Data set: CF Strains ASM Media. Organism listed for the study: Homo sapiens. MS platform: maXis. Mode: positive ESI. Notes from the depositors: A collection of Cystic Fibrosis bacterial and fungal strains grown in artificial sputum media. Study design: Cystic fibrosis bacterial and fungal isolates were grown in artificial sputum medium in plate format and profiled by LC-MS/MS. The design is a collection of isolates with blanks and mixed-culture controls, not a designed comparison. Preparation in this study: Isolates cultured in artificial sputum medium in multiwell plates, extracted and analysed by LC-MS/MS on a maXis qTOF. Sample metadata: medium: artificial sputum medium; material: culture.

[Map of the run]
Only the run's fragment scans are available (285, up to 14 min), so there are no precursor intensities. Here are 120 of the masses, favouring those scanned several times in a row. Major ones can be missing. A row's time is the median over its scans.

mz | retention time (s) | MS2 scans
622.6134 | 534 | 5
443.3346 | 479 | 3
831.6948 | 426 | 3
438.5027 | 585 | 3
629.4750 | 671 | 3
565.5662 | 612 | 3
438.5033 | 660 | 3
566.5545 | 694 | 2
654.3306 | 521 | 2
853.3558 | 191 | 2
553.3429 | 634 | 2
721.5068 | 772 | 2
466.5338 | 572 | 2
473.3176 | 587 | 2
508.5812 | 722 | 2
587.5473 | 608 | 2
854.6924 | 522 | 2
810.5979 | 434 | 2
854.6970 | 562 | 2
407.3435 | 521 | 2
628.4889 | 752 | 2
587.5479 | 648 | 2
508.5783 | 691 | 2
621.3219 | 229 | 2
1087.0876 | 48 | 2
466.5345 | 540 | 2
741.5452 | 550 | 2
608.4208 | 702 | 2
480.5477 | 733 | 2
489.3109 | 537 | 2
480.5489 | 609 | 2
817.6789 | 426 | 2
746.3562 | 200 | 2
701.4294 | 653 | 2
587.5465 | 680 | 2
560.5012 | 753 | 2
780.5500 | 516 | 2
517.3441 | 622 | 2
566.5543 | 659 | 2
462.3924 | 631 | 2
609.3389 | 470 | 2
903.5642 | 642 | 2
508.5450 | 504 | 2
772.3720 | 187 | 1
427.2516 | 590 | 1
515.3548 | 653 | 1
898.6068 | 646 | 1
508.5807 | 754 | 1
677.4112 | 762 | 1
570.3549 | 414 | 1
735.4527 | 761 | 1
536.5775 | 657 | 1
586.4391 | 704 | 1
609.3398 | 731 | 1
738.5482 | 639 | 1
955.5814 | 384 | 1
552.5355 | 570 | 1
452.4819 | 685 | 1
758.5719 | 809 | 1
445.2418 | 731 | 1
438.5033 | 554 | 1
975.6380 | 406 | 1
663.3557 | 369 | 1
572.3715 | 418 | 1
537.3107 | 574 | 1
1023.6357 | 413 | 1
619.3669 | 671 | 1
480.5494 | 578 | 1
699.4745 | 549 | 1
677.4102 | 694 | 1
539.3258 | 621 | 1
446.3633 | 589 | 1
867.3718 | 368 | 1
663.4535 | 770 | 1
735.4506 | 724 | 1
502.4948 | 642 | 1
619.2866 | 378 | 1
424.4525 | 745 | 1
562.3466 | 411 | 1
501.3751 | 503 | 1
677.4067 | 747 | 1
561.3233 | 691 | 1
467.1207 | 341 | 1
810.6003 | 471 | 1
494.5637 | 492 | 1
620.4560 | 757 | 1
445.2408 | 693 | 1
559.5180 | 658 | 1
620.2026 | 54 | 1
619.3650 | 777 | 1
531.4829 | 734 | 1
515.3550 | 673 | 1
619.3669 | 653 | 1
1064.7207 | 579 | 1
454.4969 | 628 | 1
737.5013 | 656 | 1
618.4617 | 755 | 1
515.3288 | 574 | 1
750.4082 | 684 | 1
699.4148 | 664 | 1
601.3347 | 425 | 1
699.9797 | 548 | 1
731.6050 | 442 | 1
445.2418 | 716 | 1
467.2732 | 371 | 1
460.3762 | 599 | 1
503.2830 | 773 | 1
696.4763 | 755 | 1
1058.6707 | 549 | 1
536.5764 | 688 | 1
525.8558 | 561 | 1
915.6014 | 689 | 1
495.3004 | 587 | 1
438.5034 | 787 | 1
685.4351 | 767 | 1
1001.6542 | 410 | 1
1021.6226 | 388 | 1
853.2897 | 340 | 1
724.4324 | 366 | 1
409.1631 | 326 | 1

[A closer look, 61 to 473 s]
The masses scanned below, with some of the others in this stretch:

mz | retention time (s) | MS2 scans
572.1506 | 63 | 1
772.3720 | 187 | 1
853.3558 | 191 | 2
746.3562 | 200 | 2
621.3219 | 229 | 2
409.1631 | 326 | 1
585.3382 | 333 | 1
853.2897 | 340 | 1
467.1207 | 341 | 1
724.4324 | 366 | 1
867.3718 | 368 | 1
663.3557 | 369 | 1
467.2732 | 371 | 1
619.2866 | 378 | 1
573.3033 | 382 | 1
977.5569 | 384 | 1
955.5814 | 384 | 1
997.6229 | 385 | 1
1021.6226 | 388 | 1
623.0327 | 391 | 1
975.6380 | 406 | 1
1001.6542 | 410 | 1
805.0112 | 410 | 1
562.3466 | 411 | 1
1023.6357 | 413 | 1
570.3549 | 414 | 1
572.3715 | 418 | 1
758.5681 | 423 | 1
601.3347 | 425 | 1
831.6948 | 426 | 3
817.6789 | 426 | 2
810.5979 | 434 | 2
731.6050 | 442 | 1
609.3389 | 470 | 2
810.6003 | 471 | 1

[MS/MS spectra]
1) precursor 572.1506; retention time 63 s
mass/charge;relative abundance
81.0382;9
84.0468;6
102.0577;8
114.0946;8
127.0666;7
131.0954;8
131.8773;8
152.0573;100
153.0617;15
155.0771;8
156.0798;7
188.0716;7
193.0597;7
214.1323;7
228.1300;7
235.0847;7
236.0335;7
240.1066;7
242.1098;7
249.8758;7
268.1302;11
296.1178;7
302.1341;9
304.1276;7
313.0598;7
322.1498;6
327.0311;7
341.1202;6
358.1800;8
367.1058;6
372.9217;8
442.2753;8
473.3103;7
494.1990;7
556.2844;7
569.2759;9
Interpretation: Best ion formula, uncertain: C20H27N7O11P+. Confidence 0.55.
Candidates for C20H26N7O11P [M+H]+, with the chance of each: Cc1cn(C2CC(OP(=O)(O)OCC3OC(n4cnc5c(=O)[nH]c(N)nc54)CC3O)C(CO)O2)c(=O)[nH]c1=O: 0.20; Cc1cn(C2CC(CO)C(OP(=O)(O)OCC3OC(n4cnc5c(=O)[nH]c(N)nc54)CC3O)O2)c(=O)[nH]c1=O: 0.06; Cc1cn(C2CC(O)C(COP(=O)(O)OC3CC(n4cnc5c(=O)[nH]c(N)nc54)OC3CO)O2)c(=O)[nH]c1=O: 0.04; something else: 0.70

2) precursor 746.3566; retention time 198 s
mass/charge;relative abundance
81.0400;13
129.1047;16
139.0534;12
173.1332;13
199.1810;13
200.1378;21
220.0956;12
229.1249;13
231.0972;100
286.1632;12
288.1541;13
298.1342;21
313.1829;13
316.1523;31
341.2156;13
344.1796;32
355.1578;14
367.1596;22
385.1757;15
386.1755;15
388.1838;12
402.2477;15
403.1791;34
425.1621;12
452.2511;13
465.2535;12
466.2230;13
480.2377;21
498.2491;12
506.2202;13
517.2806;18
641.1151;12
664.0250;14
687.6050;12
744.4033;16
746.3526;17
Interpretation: Fragments with one fitting formula: 173.1332 C13H17+. Formula: undetermined. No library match.

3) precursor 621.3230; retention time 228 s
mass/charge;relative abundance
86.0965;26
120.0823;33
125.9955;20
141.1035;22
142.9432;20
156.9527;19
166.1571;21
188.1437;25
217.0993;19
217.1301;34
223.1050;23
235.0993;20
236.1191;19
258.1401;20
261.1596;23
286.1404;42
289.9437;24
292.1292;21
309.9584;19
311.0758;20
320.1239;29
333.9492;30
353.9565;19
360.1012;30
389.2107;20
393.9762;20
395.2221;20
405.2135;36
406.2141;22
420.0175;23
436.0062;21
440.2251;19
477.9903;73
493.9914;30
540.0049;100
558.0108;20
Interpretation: Fragments with one fitting formula: 141.1035 C7H13N2O+, 86.0965 C5H12N+. Possible markers: 86.0965 (leucine or isoleucine immonium). Formula: undetermined. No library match.

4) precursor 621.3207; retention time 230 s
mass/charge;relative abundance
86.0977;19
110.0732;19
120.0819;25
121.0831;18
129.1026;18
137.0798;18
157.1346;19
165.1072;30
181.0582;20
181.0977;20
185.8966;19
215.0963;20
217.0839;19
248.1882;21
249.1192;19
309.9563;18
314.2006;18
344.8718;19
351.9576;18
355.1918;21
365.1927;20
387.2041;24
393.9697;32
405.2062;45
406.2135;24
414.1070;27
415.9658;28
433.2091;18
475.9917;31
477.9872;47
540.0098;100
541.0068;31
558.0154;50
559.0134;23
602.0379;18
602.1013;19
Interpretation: Fragments with one fitting formula: 157.1346 C8H17N2O+, 120.0819 C8H10N+, 86.0977 C5H12N+. Possible markers: 120.0819 (phenylalanine immonium), 86.0977 (leucine or isoleucine immonium). Formula: undetermined. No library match.

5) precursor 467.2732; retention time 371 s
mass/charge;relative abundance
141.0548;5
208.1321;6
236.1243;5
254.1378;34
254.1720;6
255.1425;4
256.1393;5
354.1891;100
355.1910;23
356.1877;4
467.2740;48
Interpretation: Likely formula C22H40N2O7 ([M+Na]+, ion C22H40N2NaO7+). Confidence 0.90.

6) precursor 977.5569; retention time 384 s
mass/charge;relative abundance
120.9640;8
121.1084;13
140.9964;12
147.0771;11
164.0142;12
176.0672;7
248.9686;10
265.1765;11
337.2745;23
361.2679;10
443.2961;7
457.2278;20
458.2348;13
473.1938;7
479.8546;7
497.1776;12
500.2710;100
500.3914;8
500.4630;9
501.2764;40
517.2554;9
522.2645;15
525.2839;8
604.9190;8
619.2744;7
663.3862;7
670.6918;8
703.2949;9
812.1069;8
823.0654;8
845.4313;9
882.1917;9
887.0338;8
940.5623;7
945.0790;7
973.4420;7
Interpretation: Best ion formula, uncertain: C46H88N2NaO14P2+. Another ion of the same compound would help confirm this. Confidence 0.63.

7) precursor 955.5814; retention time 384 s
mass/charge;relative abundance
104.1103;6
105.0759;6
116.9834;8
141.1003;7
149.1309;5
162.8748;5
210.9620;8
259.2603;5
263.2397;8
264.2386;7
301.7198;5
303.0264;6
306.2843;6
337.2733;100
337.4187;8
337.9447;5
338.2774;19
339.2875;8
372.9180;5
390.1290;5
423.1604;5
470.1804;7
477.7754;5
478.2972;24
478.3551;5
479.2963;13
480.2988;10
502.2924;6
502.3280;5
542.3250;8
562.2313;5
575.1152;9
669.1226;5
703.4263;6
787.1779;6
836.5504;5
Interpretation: A weak lead: LPE 18:2, C23H44NO7P, [2M+H]+. Another ion of the same compound would help confirm this. Confidence 0.55.

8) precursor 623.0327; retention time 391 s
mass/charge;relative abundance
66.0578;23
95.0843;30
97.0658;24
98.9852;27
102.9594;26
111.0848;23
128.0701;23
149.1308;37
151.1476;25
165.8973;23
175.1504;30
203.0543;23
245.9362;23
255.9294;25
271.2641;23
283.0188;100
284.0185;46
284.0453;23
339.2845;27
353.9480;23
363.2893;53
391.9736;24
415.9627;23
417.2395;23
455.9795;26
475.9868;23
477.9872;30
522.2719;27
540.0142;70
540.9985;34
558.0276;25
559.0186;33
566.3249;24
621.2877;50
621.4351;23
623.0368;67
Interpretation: Mass differences fit CH2O2 + H2O to 559.0186. Fragments with one fitting formula: 97.0658 C6H9O+. Formula: undetermined. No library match.

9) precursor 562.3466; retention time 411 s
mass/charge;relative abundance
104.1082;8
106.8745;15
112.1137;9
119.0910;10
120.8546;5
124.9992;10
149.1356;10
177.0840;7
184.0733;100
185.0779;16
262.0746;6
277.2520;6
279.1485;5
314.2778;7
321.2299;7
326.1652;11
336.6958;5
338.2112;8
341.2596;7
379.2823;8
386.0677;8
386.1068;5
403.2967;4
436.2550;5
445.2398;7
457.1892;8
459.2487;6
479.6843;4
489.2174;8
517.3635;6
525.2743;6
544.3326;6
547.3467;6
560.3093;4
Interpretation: Fragments with one fitting formula: 104.1082 C5H14NO+. Tentative formulas, best first: C30H48N3O7+ 0.10. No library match.

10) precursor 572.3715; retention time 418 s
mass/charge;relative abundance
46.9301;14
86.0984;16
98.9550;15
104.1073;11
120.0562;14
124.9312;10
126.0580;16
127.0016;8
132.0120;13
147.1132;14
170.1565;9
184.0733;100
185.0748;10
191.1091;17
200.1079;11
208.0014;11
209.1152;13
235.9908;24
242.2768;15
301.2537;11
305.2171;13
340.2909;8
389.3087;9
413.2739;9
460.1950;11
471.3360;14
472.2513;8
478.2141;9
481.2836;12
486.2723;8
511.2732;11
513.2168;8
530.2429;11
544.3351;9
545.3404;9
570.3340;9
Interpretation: Fragments are those of a lysophosphatidylcholine. Mass fits LPC 22:4, C30H54NO7P, as [M+H]+.

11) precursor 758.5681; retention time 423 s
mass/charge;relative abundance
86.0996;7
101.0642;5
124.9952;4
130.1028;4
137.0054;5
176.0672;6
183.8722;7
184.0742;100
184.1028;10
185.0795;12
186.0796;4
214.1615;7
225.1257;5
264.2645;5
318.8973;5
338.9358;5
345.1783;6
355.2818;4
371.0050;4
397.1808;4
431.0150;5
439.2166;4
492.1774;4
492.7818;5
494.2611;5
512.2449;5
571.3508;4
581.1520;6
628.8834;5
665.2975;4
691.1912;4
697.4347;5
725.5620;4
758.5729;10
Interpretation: [M+H]+ of PC 34:2, C42H80NO8P (rule-based lipid annotation).

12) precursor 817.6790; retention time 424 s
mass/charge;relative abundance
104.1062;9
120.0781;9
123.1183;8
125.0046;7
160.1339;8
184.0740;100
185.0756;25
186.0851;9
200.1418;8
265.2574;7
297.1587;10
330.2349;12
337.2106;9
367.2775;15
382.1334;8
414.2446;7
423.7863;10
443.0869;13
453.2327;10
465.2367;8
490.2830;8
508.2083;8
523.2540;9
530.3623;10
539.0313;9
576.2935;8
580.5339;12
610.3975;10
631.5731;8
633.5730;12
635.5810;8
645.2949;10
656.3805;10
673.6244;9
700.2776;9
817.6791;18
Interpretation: A weak lead: PC O-38:2, C46H90NO7P, [M+NH4]+. Confidence 0.64.

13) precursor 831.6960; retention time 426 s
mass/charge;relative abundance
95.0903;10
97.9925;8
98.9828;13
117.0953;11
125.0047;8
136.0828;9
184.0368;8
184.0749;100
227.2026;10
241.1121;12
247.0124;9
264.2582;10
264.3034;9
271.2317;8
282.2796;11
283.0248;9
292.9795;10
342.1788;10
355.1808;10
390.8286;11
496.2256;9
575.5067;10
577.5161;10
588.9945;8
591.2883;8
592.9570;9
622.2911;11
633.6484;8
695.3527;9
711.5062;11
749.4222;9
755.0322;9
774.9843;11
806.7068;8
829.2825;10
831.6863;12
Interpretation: Best ion formula, uncertain: C47H96N2O7P+.

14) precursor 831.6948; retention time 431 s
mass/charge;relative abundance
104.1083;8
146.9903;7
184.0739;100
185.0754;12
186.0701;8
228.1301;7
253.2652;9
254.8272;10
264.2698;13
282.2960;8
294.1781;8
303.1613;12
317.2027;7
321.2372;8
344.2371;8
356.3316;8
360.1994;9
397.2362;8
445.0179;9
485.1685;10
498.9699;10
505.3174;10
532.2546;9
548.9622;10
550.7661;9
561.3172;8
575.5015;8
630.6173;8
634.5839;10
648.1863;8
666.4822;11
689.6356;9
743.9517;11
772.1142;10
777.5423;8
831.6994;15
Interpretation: Likely the lipid SM 42:1;O3 (C47H95N2O7P, [M+H]+). Confidence 0.74.

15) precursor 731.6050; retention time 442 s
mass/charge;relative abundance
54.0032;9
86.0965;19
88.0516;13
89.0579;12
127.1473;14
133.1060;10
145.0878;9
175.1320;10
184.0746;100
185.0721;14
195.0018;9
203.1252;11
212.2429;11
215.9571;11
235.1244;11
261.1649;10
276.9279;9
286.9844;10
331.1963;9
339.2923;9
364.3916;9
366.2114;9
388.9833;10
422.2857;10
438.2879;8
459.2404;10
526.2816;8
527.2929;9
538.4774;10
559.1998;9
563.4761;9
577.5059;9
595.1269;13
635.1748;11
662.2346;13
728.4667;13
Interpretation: Lipid: SM 36:1;O2 (C41H83N2O6P, [M+H]+).

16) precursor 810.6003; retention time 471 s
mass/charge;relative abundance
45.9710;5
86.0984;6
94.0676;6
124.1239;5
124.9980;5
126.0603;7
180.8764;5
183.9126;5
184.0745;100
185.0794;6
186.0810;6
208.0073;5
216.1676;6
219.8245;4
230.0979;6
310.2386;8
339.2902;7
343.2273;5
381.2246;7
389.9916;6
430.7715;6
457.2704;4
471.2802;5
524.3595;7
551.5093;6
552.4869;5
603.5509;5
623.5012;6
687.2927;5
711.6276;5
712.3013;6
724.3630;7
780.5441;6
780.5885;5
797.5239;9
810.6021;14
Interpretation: PC 38:4, C46H84NO8P, [M+H]+; phosphatidylcholine by its class-specific fragments. Sum composition; the individual chains are not resolved.

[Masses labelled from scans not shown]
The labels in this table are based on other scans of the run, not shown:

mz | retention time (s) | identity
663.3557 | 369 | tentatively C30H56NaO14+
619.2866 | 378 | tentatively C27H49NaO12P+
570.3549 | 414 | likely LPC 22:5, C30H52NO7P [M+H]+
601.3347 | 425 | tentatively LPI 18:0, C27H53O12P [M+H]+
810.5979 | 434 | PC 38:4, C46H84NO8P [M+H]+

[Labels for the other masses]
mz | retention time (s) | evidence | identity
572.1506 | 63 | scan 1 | tentatively C20H27N7O11P+
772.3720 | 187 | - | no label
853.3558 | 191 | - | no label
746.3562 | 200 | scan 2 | no label
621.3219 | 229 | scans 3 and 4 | no label
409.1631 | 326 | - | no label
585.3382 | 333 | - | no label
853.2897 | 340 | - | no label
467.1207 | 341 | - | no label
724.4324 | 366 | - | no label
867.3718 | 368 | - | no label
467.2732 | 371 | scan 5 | probably C22H40N2O7 [M+Na]+
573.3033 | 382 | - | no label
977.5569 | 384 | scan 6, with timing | probably [2M+Na]+ of the molecule that gives 955.5814 (tentatively LPE 18:2)
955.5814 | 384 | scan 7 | tentatively LPE 18:2, C23H44NO7P [2M+H]+
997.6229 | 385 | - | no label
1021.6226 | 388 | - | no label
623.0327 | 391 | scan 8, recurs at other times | no label (perhaps background, or a peak's tail)
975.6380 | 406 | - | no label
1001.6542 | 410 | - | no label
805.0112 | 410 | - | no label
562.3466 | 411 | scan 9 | no label
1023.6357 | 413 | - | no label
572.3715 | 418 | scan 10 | LPC 22:4, C30H54NO7P [M+H]+
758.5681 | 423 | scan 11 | PC 34:2, C42H80NO8P [M+H]+
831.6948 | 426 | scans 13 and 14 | likely SM 42:1;O3, C47H95N2O7P [M+H]+
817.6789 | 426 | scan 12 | tentatively PC O-38:2, C46H90NO7P [M+NH4]+
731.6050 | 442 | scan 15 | SM 36:1;O2, C41H83N2O6P [M+H]+
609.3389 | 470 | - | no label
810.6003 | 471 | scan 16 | PC 38:4, C46H84NO8P [M+H]+

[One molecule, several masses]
- At 384 s, 2 masses probably come from one molecule, tentatively LPE 18:2 (C23H44NO7P): 955.5814 [2M+H]+ and 977.5569 [2M+Na]+.